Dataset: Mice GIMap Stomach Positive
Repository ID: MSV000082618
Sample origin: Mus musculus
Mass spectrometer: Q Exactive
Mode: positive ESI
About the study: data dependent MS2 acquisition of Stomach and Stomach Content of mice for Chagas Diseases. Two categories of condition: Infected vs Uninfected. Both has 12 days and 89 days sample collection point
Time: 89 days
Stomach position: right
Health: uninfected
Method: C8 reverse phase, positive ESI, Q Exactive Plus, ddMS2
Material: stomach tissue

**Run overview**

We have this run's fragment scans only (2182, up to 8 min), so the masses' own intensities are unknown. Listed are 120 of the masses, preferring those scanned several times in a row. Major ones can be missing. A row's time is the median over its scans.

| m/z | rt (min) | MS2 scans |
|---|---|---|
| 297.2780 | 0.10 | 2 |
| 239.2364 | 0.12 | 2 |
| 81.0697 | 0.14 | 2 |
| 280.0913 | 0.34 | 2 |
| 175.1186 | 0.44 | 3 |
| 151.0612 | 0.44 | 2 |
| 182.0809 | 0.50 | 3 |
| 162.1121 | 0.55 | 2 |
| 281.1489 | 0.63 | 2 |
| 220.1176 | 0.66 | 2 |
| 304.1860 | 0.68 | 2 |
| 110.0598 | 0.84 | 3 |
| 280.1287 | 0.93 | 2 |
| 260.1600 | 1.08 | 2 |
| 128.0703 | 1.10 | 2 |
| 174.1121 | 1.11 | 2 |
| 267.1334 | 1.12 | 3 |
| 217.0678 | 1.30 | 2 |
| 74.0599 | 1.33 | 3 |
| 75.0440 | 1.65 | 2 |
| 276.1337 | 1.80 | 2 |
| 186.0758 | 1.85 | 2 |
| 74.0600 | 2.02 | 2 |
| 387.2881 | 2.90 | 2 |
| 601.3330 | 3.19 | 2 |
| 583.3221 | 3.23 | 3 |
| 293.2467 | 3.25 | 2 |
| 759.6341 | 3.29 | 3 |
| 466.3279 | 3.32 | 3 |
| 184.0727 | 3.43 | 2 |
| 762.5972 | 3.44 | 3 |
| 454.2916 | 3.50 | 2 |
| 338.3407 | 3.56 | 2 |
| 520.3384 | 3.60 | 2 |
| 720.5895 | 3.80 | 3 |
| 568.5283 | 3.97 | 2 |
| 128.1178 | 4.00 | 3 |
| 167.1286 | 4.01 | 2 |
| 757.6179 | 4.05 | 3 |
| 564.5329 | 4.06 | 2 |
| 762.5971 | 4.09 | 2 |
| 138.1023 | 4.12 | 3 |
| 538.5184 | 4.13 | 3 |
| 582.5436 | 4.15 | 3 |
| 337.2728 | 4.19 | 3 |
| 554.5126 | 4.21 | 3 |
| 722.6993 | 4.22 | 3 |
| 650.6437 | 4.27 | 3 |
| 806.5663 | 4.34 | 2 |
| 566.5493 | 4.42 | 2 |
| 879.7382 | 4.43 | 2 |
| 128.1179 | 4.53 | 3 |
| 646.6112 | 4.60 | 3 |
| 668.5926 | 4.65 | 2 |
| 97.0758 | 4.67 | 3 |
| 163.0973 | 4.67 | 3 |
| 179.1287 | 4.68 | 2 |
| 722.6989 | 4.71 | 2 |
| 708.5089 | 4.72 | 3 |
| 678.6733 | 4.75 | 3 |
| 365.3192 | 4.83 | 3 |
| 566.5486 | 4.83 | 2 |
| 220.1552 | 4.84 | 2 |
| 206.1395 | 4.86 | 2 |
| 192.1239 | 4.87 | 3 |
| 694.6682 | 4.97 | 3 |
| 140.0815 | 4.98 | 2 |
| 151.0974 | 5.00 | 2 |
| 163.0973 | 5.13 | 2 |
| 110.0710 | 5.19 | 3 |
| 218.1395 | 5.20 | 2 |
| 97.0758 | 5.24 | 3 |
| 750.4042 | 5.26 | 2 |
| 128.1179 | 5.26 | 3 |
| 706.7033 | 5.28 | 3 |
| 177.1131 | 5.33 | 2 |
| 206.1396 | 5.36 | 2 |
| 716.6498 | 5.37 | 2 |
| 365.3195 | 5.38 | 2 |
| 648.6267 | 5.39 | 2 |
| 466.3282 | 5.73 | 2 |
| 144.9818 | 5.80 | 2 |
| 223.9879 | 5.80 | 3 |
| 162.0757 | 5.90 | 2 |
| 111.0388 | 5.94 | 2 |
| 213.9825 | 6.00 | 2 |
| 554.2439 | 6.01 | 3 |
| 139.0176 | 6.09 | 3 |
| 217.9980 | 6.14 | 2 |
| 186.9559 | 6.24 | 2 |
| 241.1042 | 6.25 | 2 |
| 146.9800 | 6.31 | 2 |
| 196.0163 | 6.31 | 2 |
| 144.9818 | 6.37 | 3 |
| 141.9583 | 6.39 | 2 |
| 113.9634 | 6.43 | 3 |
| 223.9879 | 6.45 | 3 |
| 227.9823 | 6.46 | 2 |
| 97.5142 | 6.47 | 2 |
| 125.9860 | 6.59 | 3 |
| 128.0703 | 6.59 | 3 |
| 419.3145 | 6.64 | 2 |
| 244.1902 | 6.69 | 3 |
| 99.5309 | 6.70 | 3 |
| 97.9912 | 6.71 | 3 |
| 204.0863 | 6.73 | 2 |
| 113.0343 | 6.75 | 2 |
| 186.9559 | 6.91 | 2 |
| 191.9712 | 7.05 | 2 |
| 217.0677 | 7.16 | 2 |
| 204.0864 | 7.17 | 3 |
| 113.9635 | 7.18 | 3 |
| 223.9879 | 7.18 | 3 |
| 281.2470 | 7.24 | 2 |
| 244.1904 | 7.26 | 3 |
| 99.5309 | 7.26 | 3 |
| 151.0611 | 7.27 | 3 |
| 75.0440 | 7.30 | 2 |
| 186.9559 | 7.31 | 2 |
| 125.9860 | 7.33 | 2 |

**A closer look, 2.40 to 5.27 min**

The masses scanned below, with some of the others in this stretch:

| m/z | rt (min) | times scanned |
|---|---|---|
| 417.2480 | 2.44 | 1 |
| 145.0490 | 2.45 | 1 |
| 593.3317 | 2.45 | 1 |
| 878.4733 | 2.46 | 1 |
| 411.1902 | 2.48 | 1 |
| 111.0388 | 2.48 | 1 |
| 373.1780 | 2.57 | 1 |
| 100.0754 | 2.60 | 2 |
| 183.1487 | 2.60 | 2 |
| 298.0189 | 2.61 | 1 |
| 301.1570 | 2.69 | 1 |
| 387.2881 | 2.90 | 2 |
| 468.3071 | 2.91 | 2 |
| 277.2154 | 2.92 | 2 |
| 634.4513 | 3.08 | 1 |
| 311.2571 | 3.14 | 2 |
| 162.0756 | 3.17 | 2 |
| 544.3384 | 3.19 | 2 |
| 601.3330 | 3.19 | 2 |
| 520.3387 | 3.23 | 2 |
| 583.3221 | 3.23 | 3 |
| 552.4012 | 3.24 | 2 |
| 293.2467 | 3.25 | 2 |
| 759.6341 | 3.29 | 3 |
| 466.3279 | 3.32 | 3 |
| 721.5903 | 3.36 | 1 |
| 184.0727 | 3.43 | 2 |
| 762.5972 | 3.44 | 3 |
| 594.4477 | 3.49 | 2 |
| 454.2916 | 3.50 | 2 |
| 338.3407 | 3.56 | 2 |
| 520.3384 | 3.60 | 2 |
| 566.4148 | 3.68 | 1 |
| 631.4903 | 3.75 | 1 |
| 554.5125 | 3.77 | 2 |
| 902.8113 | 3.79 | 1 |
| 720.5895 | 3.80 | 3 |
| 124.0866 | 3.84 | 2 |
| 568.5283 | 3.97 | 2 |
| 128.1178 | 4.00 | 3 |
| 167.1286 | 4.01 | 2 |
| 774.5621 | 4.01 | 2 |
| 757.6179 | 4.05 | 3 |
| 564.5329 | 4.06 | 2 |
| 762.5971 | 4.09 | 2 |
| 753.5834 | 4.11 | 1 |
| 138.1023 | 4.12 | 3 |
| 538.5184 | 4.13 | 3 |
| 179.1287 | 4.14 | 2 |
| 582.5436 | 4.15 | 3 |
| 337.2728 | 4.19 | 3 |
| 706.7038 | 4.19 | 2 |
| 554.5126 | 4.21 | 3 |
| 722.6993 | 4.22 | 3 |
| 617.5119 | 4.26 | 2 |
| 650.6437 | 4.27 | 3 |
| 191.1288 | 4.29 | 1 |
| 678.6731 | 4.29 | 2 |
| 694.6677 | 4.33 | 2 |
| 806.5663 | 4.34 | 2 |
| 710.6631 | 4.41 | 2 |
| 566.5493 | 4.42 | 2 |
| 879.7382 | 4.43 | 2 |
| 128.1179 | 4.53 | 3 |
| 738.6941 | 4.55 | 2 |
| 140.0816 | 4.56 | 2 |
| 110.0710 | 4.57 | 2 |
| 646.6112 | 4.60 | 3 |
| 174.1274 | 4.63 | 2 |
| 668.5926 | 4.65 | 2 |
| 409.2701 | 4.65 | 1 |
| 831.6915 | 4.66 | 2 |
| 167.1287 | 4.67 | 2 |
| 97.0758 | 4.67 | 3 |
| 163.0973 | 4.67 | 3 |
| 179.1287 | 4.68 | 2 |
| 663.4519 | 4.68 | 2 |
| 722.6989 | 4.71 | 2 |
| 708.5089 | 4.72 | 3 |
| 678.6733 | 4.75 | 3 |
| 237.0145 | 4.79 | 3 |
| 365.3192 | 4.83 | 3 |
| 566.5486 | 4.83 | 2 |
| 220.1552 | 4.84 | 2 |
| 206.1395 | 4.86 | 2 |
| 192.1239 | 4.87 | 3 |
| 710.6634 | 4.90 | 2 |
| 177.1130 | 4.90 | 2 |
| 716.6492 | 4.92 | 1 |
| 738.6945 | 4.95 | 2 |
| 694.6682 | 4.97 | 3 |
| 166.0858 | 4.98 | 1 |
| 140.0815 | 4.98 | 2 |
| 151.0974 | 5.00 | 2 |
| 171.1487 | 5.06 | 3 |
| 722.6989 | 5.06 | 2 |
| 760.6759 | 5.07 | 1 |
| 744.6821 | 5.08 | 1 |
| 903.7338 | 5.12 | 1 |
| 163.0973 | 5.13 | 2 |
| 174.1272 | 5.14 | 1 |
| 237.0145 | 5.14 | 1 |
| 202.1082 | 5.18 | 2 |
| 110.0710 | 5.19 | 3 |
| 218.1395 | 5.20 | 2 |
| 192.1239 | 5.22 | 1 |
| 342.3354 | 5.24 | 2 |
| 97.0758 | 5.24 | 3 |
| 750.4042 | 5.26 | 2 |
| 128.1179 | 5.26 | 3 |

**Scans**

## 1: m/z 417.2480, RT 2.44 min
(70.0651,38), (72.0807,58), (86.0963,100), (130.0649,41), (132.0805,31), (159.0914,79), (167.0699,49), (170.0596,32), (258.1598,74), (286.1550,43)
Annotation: [M+H]+ of C22H32N4O4; a weak lead is CCC(C)C(NC(=O)C(NC(=O)C(N)Cc1c[nH]c2ccccc12)C(C)C)C(=O)O or something close to it. Estimated probability 0.52.
Candidates for C22H32N4O4 [M+H]+, with the chance of each:
CCC(C)C(NC(=O)C(NC(=O)C(N)Cc1c[nH]c2ccccc12)C(C)C)C(=O)O 0.37
CC(C)CC(NC(=O)C(NC(=O)C(N)Cc1c[nH]c2ccccc12)C(C)C)C(=O)O 0.17
none of these 0.46
Annotated peaks:
70.0651 = C4H8N+
72.0807 = C4H10N+
86.0963 = C5H12N+
130.0649 = C9H8N+
132.0805 = C9H10N+
159.0914 = C10H11N2+
167.0699 = C9H11O3+
170.0596 = C11H8NO+
258.1598 = C15H20N3O+
286.1550 = C16H20N3O2+

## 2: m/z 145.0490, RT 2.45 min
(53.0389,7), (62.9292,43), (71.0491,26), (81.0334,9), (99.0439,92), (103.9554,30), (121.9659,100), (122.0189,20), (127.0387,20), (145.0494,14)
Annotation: Composition C6H9O4+; not identified further. Some main peaks are unassigned, so the spectrum may be mixed.

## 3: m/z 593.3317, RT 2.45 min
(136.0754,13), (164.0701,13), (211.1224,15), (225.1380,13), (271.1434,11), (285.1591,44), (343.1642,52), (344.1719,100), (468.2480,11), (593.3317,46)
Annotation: Likely formula C33H44N4O6 ([M+H]+, ion C33H45N4O6+). Estimated probability 0.74. Likely class: Tetrapyrroles and derivatives.
Candidates for C33H44N4O6 [M+H]+, with the chance of each:
CCC1=C(C)C(CC2=NC(=Cc3[nH]c(CC4NC(=O)C(C)C4CC)c(C)c3CCC(=O)O)C(CCC(=O)O)=C2C)NC1=O (in silico) 0.17
none of these 0.83
Annotated peaks:
136.0754 = C8H10NO+
164.0701 = C9H10NO2+
211.1224 = C14H15N2+
225.1380 = C15H17N2+
271.1434 = C16H19N2O2+
285.1591 = C17H21N2O2+
343.1642 = C19H23N2O4+
344.1719 = C19H24N2O4+•
468.2480 = C26H34N3O5+
593.3317 = C33H45N4O6+ (precursor)

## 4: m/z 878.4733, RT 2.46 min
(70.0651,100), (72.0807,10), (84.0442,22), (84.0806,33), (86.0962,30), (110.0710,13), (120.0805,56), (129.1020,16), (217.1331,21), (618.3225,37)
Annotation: Likely formula C44H63N9O10 ([M+H]+, ion C44H64N9O10+). A better scan would help confirm this. Estimated probability 0.85.
Annotated peaks:
70.0651 = C4H8N+
72.0807 = C4H10N+
84.0442 = C4H6NO+
84.0806 = C5H10N+
86.0962 = C5H12N+
110.0710 = C5H8N3+
120.0805 = C8H10N+
129.1020 = C6H13N2O+
217.1331 = C13H17N2O+
618.3225 = C29H44N7O8+

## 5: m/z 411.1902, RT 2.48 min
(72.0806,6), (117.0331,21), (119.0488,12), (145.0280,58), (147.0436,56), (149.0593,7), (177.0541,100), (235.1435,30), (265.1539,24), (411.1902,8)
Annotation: Likely COc1cc(C=CC(=O)NCCCCNC(=O)C=Cc2ccc(O)cc2)ccc1O (C23H26N2O5, [M+H]+). Estimated probability 0.73.
Candidates for C23H26N2O5 [M+H]+, with the chance of each:
COc1cc(C=CC(=O)NCCCCNC(=O)C=Cc2ccc(O)cc2)ccc1O 0.73
Coumaroyl feruloylputrescine, COc1cc(C=CC(=O)N(CCCCN)C(=O)C=Cc2ccc(O)cc2)ccc1O 0.04
none of these 0.23
Annotated peaks:
72.0806 = C4H10N+
117.0331 = C8H5O+
119.0488 = C8H7O+ from *C=Cc1ccc(O)cc1
145.0280 = C9H5O2+
147.0436 = C9H7O2+ coumaroyl acylium
149.0593 = C9H9O2+
177.0541 = C10H9O3+ feruloyl acylium
235.1435 = C13H19N2O2+ from *NCCCCNC(=O)C=Cc1ccc(O)cc1
265.1539 = C14H21N2O3+
411.1902 = C23H27N2O5+ (precursor)

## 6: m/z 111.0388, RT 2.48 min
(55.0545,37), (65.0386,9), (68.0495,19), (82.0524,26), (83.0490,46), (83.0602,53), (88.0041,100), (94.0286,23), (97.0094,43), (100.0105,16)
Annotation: No confident formula. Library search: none.

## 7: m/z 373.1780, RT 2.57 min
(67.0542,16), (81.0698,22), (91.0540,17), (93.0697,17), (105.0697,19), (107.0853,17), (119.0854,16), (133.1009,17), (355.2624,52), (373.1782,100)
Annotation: Fragments with one fitting formula: 133.1009 C10H13+, 119.0854 C9H11+, 107.0853 C8H11+, 105.0697 C8H9+, 93.0697 C7H9+, 91.0540 C7H7+, 81.0698 C6H9+, 67.0542 C5H7+. Possible markers: 91.0540 (benzyl or tropylium). No confident formula. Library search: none.

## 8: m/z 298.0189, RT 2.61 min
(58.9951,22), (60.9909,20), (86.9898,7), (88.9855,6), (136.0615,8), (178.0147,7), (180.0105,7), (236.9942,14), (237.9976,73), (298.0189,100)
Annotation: Neutral losses: C2H4O2 to 237.9976. No confident formula. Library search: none.

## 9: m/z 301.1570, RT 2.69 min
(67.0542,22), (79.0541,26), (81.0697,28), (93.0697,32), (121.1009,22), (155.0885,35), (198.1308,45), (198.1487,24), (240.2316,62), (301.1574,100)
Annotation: Tentative composition C14H25N2O3S+. Estimated probability 0.52.
Candidates for C14H24N2O3S [M+H]+, with the chance of each:
CCCCCC=CCC1NC(C(=O)NCC(=O)O)CS1 (in silico) 0.19
none of these 0.81
Annotated peaks:
67.0542 = C5H7+
79.0541 = C6H7+
81.0697 = C6H9+
93.0697 = C7H9+
121.1009 = C9H13+
155.0885 = C9H15S+
198.1308 = C11H20NS+
198.1487 = C11H20NO2+
301.1574 = C14H25N2O3S+ (precursor)

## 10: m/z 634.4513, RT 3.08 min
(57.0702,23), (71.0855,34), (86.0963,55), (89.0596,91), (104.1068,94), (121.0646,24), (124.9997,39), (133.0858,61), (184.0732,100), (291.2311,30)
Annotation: Fragments with one fitting formula: 133.0858 C6H13O3+, 121.0646 C8H9O+, 104.1068 C5H14NO+, 89.0596 C4H9O2+, 86.0963 C5H12N+, 71.0855 C5H11+, 57.0702 C4H9+. Possible markers: 133.0858 (polyethylene glycol unit), 104.1068 (choline), 89.0596 (polyethylene glycol unit). No confident formula. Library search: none.

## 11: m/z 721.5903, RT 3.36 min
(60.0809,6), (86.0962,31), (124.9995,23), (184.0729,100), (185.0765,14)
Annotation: Composition C40H83NO7P+; not identified further. Estimated probability 0.98. Likely class: Glycerophospholipids. What was isolated is the M+1 isotope of that ion.

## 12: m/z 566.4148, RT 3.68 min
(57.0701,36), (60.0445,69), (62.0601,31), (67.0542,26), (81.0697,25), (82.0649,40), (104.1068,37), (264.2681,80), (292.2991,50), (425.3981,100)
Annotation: Tentative composition C29H61NO7P+. A better scan would help confirm this. Estimated probability 0.88.
Annotated peaks:
57.0701 = C4H9+
60.0445 = C2H6NO+
62.0601 = C2H8NO+
67.0542 = C5H7+
81.0697 = C6H9+
82.0649 = C5H8N+
104.1068 = C5H14NO+
264.2681 = C18H34N+
292.2991 = C20H38N+
425.3981 = C27H53O3+

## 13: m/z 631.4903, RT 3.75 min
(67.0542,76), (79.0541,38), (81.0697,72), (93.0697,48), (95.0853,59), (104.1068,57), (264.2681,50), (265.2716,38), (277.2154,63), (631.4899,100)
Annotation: Fragments with one fitting formula: 104.1068 C5H14NO+, 95.0853 C7H11+, 93.0697 C7H9+, 81.0697 C6H9+, 79.0541 C6H7+, 67.0542 C5H7+. Possible markers: 104.1068 (choline). No confident formula. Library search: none.

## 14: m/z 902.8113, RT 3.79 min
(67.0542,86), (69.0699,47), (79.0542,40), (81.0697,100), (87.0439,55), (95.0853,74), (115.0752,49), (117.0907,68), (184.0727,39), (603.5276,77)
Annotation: Fragments with one fitting formula: 117.0907 C6H13O2+, 115.0752 C6H11O2+, 95.0853 C7H11+, 87.0439 C4H7O2+, 81.0697 C6H9+, 79.0542 C6H7+, 69.0699 C5H9+, 67.0542 C5H7+. No confident formula. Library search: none.

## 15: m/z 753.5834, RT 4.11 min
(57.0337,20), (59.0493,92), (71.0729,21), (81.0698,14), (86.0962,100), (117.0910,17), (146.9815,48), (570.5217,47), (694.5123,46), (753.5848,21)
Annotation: Likely the lipid SM 36:1;O2 (C41H83N2O6P, [M+Na]+). Estimated probability 0.86.
Annotated peaks:
57.0337 = C3H5O+
59.0493 = C3H7O+
81.0698 = C6H9+
86.0962 = C5H12N+
117.0910 = C6H13O2+
146.9815 = C2H5NaO4P+
694.5123 = C38H74NNaO6P+ (C3H9N lost)
753.5848 = C41H83N2NaO6P+ (precursor)

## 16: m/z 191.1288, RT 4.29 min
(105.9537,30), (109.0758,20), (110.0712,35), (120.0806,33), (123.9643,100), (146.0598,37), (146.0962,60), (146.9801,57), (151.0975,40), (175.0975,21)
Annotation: Tentative composition C10H15N4+. Estimated probability 0.53.
Annotated peaks:
109.0758 = C6H9N2+ (C4H6N2 lost)
110.0712 = C5H8N3+ (C5H7N lost)
120.0806 = C8H10N+ (C2H5N3 lost)
151.0975 = C7H11N4+ (C3H4 lost)
175.0975 = C9H11N4+ (CH4 lost)

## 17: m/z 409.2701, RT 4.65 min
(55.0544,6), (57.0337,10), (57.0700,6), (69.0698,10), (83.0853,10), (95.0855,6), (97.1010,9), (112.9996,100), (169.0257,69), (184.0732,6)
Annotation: Likely formula C20H41O6P ([M+H]+, ion C20H42O6P+). Estimated probability 0.90.
Candidates for C20H41O6P [M+H]+, with the chance of each:
CCCCCCCCCCCCCCCC1OCC(COP(=O)(O)OC)O1 (in silico) 0.19
none of these 0.81
Annotated peaks:
55.0544 = C4H7+
57.0337 = C3H5O+
57.0700 = C4H9+
69.0698 = C5H9+
83.0853 = C6H11+
95.0855 = C7H11+
97.1010 = C7H13+
112.9996 = CH6O4P+
169.0257 = C4H10O5P+

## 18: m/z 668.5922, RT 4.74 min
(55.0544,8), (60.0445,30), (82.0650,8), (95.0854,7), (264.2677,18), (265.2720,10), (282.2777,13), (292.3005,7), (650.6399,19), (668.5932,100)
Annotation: Likely formula C42H79NO3 ([M+Na]+, ion C42H79NNaO3+). Estimated probability 0.73.
Annotated peaks:
55.0544 = C4H7+
60.0445 = C2H6NO+
82.0650 = C5H8N+
95.0854 = C7H11+
264.2677 = C18H34N+
282.2777 = C18H36NO+
668.5932 = C42H79NNaO3+ (precursor)

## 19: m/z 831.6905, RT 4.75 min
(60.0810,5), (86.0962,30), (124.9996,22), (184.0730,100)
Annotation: Tentative composition C47H96N2O7P+. Another ion of the same compound would help confirm this. Estimated probability 0.90.
Annotated peaks:
60.0810 = C3H10N+
86.0962 = C5H12N+
124.9996 = C2H6O4P+
184.0730 = C5H15NO4P+

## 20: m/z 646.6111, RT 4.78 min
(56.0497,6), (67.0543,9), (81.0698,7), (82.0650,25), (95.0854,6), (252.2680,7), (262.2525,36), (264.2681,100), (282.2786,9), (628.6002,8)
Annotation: Comes out with scan 18, and the two masses fit one molecule, C42H79NO3, as [M+Na]+ there and [M+H]+ here. Level 3: Cer 42:3;O2 | C42H79NO3 | [M+H]+.
Annotated peaks:
56.0497 = C3H6N+
67.0543 = C5H7+
81.0698 = C6H9+
82.0650 = C5H8N+
95.0854 = C7H11+
252.2680 = C17H34N+
262.2525 = C18H32N+
264.2681 = C18H34N+
282.2786 = C18H36NO+
628.6002 = C42H78NO2+ (H2O lost)

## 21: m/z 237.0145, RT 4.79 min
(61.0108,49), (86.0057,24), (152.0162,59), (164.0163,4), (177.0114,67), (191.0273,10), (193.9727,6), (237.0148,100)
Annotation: Tentatively 2-(4,5-dihydro-1,3-thiazol-2-yl)-1,3-benzothiazol-6-ol, Oc1ccc2nc(C3=NCCS3)sc2c1 (C10H8N2OS2, [M+H]+). Estimated probability 0.51. Likely class: Benzothiazoles.
Candidates for C10H8N2OS2 [M+H]+, with the chance of each:
2-(4,5-dihydro-1,3-thiazol-2-yl)-1,3-benzothiazol-6-ol, Oc1ccc2nc(C3=NCCS3)sc2c1 0.51
2-(4,5-dihydro-1,3-thiazol-2-yl)-1,2-benzothiazol-3-one, O=c1c2ccccc2sn1C1=NCCS1 0.04
2-(4,5-dihydro-1,3-thiazol-2-yl)-1,3-benzothiazol-4-ol, Oc1cccc2sc(C3=NCCS3)nc12 0.04
none of these 0.41
Annotated peaks:
61.0108 = C2H5S+
86.0057 = C3H4NS+
152.0162 = C7H6NOS+ (C3H3NS lost)
164.0163 = C8H6NOS+ (C2H3NS lost)
177.0114 = C8H5N2OS+ (C2H4S lost)
191.0273 = C9H7N2OS+ (CH2S lost)
237.0148 = C10H9N2OS2+ (precursor)

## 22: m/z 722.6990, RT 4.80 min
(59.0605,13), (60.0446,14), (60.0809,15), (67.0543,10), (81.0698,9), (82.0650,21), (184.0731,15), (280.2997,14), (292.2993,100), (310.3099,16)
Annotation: Likely formula C46H91NO4 ([M+H]+, ion C46H92NO4+). Estimated probability 0.89.
Annotated peaks:
60.0446 = C2H6NO+
60.0809 = C3H10N+
67.0543 = C5H7+
81.0698 = C6H9+
82.0650 = C5H8N+
280.2997 = C19H38N+
292.2993 = C20H38N+
310.3099 = C20H40NO+

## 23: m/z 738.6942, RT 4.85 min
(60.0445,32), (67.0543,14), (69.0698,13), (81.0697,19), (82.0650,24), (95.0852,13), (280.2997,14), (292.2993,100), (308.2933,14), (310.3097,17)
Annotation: Tentatively the lipid Cer 46:1;O4 (C46H91NO5, [M+H]+). Estimated probability 0.62.
Annotated peaks:
60.0445 = C2H6NO+
67.0543 = C5H7+
69.0698 = C5H9+
81.0697 = C6H9+
82.0650 = C5H8N+
95.0852 = C7H11+
280.2997 = C19H38N+
292.2993 = C20H38N+
308.2933 = C20H38NO+
310.3097 = C20H40NO+

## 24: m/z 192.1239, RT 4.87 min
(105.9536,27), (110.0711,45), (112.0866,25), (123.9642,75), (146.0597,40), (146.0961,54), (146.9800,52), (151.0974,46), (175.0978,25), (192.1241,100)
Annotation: Tentative composition C9H14N5+. Estimated probability 0.57.
Annotated peaks:
110.0711 = C5H8N3+ (C4H6N2 lost)
112.0866 = C5H10N3+ (C4H4N2 lost)
151.0974 = C7H11N4+ (C2H3N lost)
175.0978 = C9H11N4+ (NH3 lost)
192.1241 = C9H14N5+ (precursor)

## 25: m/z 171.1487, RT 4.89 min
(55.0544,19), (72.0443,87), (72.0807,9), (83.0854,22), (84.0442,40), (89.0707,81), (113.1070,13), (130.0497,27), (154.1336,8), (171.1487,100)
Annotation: Likely formula C9H18N2O ([M+H]+, ion C9H19N2O+). Estimated probability 0.80.
Annotated peaks:
55.0544 = C4H7+
72.0443 = C3H6NO+ (C6H13N lost)
72.0807 = C4H10N+ (C5H9NO lost)
83.0854 = C6H11+ (C3H8N2O lost)
84.0442 = C4H6NO+ (C5H13N lost)
89.0707 = C3H9N2O+ (C6H10 lost)
113.1070 = C6H13N2+ (C3H6O lost)
171.1487 = C9H19N2O+ (precursor)

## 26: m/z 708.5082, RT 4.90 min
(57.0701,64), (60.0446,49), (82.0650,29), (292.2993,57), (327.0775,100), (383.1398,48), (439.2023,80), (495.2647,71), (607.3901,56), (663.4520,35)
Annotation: Neutral losses: C2H7N to 663.4520. Fragments with one fitting formula: 82.0650 C5H8N+, 60.0446 C2H6NO+, 57.0701 C4H9+. Tentative formulas, best first: C46H66N3O3+, score 0.16. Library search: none.

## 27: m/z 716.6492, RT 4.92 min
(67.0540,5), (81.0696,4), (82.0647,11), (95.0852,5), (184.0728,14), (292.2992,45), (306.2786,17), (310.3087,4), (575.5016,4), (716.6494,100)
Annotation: Fragments with one fitting formula: 95.0852 C7H11+, 82.0647 C5H8N+, 81.0696 C6H9+, 67.0540 C5H7+. No confident formula. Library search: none.

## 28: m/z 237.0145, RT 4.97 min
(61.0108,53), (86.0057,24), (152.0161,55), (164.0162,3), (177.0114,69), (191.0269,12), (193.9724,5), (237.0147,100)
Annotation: Tentatively 2-(4,5-dihydro-1,3-thiazol-2-yl)-1,3-benzothiazol-6-ol, Oc1ccc2nc(C3=NCCS3)sc2c1 (C10H8N2OS2, [M+H]+). Estimated probability 0.54. Likely class: Benzothiazoles.
Candidates for C10H8N2OS2 [M+H]+, with the chance of each:
2-(4,5-dihydro-1,3-thiazol-2-yl)-1,3-benzothiazol-6-ol, Oc1ccc2nc(C3=NCCS3)sc2c1 0.54
none of these 0.46
Annotated peaks:
61.0108 = C2H5S+
86.0057 = C3H4NS+
152.0161 = C7H6NOS+ (C3H3NS lost)
164.0162 = C8H6NOS+ (C2H3NS lost)
177.0114 = C8H5N2OS+ (C2H4S lost)
191.0269 = C9H7N2OS+ (CH2S lost)
237.0147 = C10H9N2OS2+ (precursor)

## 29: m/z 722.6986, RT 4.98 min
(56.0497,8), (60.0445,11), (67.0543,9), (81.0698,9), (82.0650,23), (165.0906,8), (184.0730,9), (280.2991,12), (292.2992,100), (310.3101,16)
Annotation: Likely formula C46H91NO4 ([M+H]+, ion C46H92NO4+). Estimated probability 0.89.
Annotated peaks:
56.0497 = C3H6N+
60.0445 = C2H6NO+
67.0543 = C5H7+
81.0698 = C6H9+
82.0650 = C5H8N+
165.0906 = C10H13O2+
280.2991 = C19H38N+
292.2992 = C20H38N+
310.3101 = C20H40NO+

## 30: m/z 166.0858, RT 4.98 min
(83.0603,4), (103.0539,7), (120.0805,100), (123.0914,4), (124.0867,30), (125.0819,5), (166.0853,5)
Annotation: Likely Phenylalanine, NC(Cc1ccccc1)C(=O)O (C9H11NO2, [M+H]+). Estimated probability 0.89. Likely class: Carboxylic acids and derivatives.
Candidates for C9H11NO2 [M+H]+, with the chance of each:
Phenylalanine, NC(Cc1ccccc1)C(=O)O 0.89
none of these 0.11
Annotated peaks:
103.0539 = C8H7+ (CH5NO2 lost)
120.0805 = C8H10N+ phenylalanine immonium
166.0853 = C9H12NO2+ (precursor)

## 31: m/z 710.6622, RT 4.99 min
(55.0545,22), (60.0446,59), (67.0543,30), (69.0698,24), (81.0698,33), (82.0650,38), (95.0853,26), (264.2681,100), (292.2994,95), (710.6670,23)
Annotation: Tentative composition C44H88NO5+. Estimated probability 0.71.
Annotated peaks:
55.0545 = C4H7+
60.0446 = C2H6NO+
67.0543 = C5H7+
69.0698 = C5H9+
81.0698 = C6H9+
82.0650 = C5H8N+
95.0853 = C7H11+
264.2681 = C18H34N+
292.2994 = C20H38N+
710.6670 = C44H88NO5+ (precursor)

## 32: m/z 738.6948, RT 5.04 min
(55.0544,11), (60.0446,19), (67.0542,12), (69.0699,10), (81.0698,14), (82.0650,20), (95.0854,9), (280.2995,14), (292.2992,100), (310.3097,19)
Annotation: Tentatively the lipid Cer 46:1;O4 (C46H91NO5, [M+H]+). Estimated probability 0.62.
Annotated peaks:
55.0544 = C4H7+
60.0446 = C2H6NO+
67.0542 = C5H7+
69.0699 = C5H9+
81.0698 = C6H9+
82.0650 = C5H8N+
95.0854 = C7H11+
280.2995 = C19H38N+
292.2992 = C20H38N+
310.3097 = C20H40NO+

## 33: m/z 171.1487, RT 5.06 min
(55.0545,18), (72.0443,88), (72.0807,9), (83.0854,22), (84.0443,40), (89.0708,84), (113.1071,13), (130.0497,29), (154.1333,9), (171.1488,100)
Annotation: Likely formula C9H18N2O ([M+H]+, ion C9H19N2O+). Estimated probability 0.80.
Annotated peaks:
55.0545 = C4H7+
72.0443 = C3H6NO+ (C6H13N lost)
72.0807 = C4H10N+ (C5H9NO lost)
83.0854 = C6H11+ (C3H8N2O lost)
84.0443 = C4H6NO+ (C5H13N lost)
89.0708 = C3H9N2O+ (C6H10 lost)
113.1071 = C6H13N2+ (C3H6O lost)
171.1488 = C9H19N2O+ (precursor)

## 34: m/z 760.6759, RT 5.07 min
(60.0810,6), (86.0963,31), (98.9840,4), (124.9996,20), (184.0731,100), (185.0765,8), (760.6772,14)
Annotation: Fragments with one fitting formula: 86.0963 C5H12N+, 60.0810 C3H10N+. No confident formula. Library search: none.

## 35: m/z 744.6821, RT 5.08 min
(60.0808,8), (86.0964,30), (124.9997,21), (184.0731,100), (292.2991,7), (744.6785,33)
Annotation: Elutes with scan 29, and together they fit one molecule, C46H91NO4, as [M+H]+ there and [M+Na]+ here. From this scan alone: Fragments with one fitting formula: 86.0964 C5H12N+, 60.0808 C3H10N+. No confident formula. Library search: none.

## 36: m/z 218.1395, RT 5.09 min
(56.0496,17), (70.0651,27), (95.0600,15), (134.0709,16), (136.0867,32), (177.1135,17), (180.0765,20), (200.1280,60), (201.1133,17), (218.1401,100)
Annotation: Likely formula C11H15N5 ([M+H]+, ion C11H16N5+). A better scan would help confirm this. Estimated probability 0.79.
Annotated peaks:
56.0496 = C3H6N+
70.0651 = C4H8N+
95.0600 = C5H7N2+
134.0709 = C7H8N3+ (C4H8N2 lost)
136.0867 = C7H10N3+ (C4H6N2 lost)
201.1133 = C11H13N4+ (NH3 lost)
218.1401 = C11H16N5+ (precursor)

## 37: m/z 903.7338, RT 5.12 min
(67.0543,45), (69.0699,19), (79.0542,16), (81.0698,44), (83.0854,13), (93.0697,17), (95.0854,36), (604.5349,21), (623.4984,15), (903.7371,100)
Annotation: Tentative composition C57H98NaO6+.

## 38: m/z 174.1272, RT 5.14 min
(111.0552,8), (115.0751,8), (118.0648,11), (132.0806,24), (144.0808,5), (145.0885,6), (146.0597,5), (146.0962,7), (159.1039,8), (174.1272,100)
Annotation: Tentatively 2,2,4-Trimethyl-1,2-dihydroquinoline, CC1=CC(C)(C)Nc2ccccc21 (C12H15N, [M+H]+). Estimated probability 0.58.
Candidates for C12H15N [M+H]+, with the chance of each:
2,2,4-Trimethyl-1,2-dihydroquinoline, CC1=CC(C)(C)Nc2ccccc21 0.58
3-methyl-2-prop-1-en-2-yl-2,3-dihydro-1H-indole, C=C(C)C1Nc2ccccc2C1C 0.04
none of these 0.38
Annotated peaks:
118.0648 = C8H8N+ (C4H8 lost)
132.0806 = C9H10N+ (C3H6 lost)
144.0808 = C10H10N+ (C2H6 lost)
145.0885 = C10H11N+•
146.0962 = C10H12N+ (C2H4 lost)
159.1039 = C11H13N+•
174.1272 = C12H16N+ (precursor)

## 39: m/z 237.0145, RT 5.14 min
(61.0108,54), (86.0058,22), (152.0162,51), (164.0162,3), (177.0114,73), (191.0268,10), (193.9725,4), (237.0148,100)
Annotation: Tentatively 2-(4,5-dihydro-1,3-thiazol-2-yl)-1,3-benzothiazol-6-ol, Oc1ccc2nc(C3=NCCS3)sc2c1 (C10H8N2OS2, [M+H]+). Estimated probability 0.54. Likely class: Benzothiazoles.
Candidates for C10H8N2OS2 [M+H]+, with the chance of each:
2-(4,5-dihydro-1,3-thiazol-2-yl)-1,3-benzothiazol-6-ol, Oc1ccc2nc(C3=NCCS3)sc2c1 0.54
none of these 0.46
Annotated peaks:
61.0108 = C2H5S+
86.0058 = C3H4NS+
152.0162 = C7H6NOS+ (C3H3NS lost)
164.0162 = C8H6NOS+ (C2H3NS lost)
177.0114 = C8H5N2OS+ (C2H4S lost)
191.0268 = C9H7N2OS+ (CH2S lost)
237.0148 = C10H9N2OS2+ (precursor)

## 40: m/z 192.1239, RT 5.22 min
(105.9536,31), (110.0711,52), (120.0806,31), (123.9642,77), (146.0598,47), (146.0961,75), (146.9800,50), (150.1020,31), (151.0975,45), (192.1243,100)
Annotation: Tentative composition C9H14N5+. Estimated probability 0.57.
Annotated peaks:
110.0711 = C5H8N3+ (C4H6N2 lost)
150.1020 = C8H12N3+ (CH2N2 lost)
151.0975 = C7H11N4+ (C2H3N lost)
192.1243 = C9H14N5+ (precursor)

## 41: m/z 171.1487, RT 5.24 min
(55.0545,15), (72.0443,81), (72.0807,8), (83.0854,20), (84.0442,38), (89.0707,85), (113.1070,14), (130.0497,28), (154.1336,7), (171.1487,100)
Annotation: Likely formula C9H18N2O ([M+H]+, ion C9H19N2O+). Estimated probability 0.80.
Annotated peaks:
55.0545 = C4H7+
72.0443 = C3H6NO+ (C6H13N lost)
72.0807 = C4H10N+ (C5H9NO lost)
83.0854 = C6H11+ (C3H8N2O lost)
84.0442 = C4H6NO+ (C5H13N lost)
89.0707 = C3H9N2O+ (C6H10 lost)
113.1070 = C6H13N2+ (C3H6O lost)
171.1487 = C9H19N2O+ (precursor)

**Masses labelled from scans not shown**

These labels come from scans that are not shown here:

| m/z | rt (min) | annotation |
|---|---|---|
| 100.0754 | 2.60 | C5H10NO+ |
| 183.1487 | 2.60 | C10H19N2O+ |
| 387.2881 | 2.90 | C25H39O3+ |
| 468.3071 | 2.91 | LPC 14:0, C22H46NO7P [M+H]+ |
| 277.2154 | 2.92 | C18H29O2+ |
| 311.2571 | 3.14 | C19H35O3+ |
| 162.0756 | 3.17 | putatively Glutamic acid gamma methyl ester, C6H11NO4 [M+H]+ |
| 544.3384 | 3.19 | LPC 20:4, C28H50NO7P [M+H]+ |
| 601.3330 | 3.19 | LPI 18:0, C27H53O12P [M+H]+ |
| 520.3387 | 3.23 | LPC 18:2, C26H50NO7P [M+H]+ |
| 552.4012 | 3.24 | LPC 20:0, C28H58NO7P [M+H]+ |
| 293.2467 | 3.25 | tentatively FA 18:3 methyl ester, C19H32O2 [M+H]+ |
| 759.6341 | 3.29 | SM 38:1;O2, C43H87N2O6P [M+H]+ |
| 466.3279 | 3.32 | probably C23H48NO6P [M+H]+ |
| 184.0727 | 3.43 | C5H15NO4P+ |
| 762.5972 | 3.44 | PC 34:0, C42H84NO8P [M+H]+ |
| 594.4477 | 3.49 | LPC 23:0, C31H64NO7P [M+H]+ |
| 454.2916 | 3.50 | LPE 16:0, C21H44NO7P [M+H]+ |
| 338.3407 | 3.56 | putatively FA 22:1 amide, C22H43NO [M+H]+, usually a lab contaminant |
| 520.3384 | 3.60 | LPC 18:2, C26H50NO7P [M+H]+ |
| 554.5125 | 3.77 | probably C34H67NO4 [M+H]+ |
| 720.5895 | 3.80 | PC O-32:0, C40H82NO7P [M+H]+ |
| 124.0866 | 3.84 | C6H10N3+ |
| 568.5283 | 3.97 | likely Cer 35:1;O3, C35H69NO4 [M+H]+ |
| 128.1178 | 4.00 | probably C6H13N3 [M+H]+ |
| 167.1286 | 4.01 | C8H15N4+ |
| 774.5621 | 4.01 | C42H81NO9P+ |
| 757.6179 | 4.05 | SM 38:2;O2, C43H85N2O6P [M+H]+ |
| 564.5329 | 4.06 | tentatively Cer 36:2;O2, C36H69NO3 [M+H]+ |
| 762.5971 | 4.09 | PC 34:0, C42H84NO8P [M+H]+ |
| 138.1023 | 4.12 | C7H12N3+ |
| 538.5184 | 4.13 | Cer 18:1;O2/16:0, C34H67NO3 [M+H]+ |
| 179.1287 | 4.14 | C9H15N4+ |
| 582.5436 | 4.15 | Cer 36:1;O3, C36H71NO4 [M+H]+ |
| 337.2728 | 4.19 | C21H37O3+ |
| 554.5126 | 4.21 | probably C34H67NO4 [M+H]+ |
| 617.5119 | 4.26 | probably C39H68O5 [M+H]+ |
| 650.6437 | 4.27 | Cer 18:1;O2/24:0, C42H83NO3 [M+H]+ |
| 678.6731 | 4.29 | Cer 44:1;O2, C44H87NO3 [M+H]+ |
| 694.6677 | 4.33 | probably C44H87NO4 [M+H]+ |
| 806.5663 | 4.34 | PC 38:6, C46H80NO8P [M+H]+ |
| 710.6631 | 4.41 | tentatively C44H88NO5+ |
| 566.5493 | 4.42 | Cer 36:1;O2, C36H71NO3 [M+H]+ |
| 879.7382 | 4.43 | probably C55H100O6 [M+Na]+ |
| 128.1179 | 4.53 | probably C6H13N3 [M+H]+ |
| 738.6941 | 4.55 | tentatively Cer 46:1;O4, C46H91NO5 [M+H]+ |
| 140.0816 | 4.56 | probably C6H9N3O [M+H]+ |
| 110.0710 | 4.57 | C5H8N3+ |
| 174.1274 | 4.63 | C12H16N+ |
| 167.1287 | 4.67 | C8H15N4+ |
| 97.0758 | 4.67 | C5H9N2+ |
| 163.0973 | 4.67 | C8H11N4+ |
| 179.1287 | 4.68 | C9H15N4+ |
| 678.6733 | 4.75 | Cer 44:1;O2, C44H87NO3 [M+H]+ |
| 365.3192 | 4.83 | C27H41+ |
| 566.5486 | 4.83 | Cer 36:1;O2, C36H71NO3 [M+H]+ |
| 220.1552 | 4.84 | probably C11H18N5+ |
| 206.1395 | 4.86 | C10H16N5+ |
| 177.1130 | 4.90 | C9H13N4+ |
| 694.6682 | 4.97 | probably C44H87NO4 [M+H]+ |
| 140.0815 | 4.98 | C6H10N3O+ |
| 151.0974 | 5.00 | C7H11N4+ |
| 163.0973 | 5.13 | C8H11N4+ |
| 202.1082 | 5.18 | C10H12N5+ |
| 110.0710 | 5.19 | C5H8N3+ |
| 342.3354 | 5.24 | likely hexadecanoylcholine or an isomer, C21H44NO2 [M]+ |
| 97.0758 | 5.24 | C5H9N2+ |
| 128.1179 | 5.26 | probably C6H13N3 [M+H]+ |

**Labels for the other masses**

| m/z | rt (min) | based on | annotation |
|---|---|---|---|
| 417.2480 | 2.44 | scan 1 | tentatively CCC(C)C(NC(=O)C(NC(=O)C(N)Cc1c[nH]c2ccccc12)C(C)C)C(=O)O or an isomer, C22H32N4O4 [M+H]+ |
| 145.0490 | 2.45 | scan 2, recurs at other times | probably C6H9O4+ (the spectrum may be mixed) (perhaps background, or a peak's tail) |
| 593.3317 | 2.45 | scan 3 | probably C33H44N4O6 [M+H]+ |
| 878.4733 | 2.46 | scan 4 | probably C44H63N9O10 [M+H]+ |
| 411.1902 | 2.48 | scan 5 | likely COc1cc(C=CC(=O)NCCCCNC(=O)C=Cc2ccc(O)cc2)ccc1O, C23H26N2O5 [M+H]+ |
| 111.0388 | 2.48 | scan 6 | unassigned |
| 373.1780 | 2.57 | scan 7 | unassigned |
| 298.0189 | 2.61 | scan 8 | unassigned |
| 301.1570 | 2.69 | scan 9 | tentatively C14H25N2O3S+ |
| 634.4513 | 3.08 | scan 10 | unassigned |
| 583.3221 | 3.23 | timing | probably [M+H-H2O]+ of the molecule that gives 601.3330 (LPI 18:0) |
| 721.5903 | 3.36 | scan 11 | perhaps an isotope peak of C40H83NO7P+ |
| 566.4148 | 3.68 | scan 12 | tentatively C29H61NO7P+ |
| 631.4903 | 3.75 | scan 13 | unassigned |
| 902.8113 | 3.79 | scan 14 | unassigned |
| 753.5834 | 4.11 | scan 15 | likely SM 36:1;O2, C41H83N2O6P [M+Na]+ |
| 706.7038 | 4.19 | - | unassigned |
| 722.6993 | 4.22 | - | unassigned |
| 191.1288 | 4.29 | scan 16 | tentatively C10H15N4+ |
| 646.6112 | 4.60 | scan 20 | Cer 42:3;O2, C42H79NO3 [M+H]+ |
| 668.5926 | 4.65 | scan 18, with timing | probably [M+Na]+ of the molecule that gives 646.6112 (Cer 42:3;O2) |
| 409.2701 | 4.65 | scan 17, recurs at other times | probably C20H41O6P [M+H]+ (perhaps background, or a peak's tail) |
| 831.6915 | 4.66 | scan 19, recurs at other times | tentatively C47H96N2O7P+ (perhaps background, or a peak's tail) |
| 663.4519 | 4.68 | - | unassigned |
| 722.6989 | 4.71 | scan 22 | probably C46H91NO4 [M+H]+ |
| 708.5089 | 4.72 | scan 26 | unassigned |
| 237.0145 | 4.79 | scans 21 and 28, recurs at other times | tentatively 2-(4,5-dihydro-1,3-thiazol-2-yl)-1,3-benzothiazol-6-ol, C10H8N2OS2 [M+H]+ (perhaps background, or a peak's tail) |
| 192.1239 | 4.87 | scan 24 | tentatively C9H14N5+ |
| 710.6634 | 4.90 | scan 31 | tentatively C44H88NO5+ |
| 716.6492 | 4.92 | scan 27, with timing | probably [M+Na]+ of the molecule that gives 694.6682 (C44H87NO4) |
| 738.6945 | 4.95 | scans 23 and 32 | tentatively Cer 46:1;O4, C46H91NO5 [M+H]+ |
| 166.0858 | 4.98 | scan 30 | likely Phenylalanine, C9H11NO2 [M+H]+ |
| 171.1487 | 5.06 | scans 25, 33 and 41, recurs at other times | probably C9H18N2O [M+H]+ (perhaps background, or a peak's tail) |
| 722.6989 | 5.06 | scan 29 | probably C46H91NO4 [M+H]+ |
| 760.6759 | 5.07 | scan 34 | unassigned |
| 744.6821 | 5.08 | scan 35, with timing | probably [M+Na]+ of the molecule that gives 722.6989 (C46H91NO4) |
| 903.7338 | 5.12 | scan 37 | perhaps an isotope peak of C57H98NaO6+ |
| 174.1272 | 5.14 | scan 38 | tentatively 2,2,4-Trimethyl-1,2-dihydroquinoline, C12H15N [M+H]+, usually a lab contaminant |
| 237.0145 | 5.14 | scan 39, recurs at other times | tentatively 2-(4,5-dihydro-1,3-thiazol-2-yl)-1,3-benzothiazol-6-ol, C10H8N2OS2 [M+H]+ (perhaps background, or a peak's tail) |
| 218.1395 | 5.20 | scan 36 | probably C11H15N5 [M+H]+ |
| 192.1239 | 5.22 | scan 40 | tentatively C9H14N5+ |
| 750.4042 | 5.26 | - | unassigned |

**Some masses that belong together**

- At 3.19 min, 2 masses probably come from one molecule, LPI 18:0 (C27H53O12P): 601.3330 [M+H]+ and 583.3221 [M+H-H2O]+.
- At 4.60 min, 2 masses probably come from one molecule, Cer 42:3;O2 (C42H79NO3): 646.6112 [M+H]+ and 668.5926 [M+Na]+.
- At 4.97 min, 2 masses probably come from one molecule, C44H87NO4: 694.6682 [M+H]+ and 716.6492 [M+Na]+.
- At 5.06 min, 2 masses probably come from one molecule, C46H91NO4: 722.6989 [M+H]+ and 744.6821 [M+Na]+.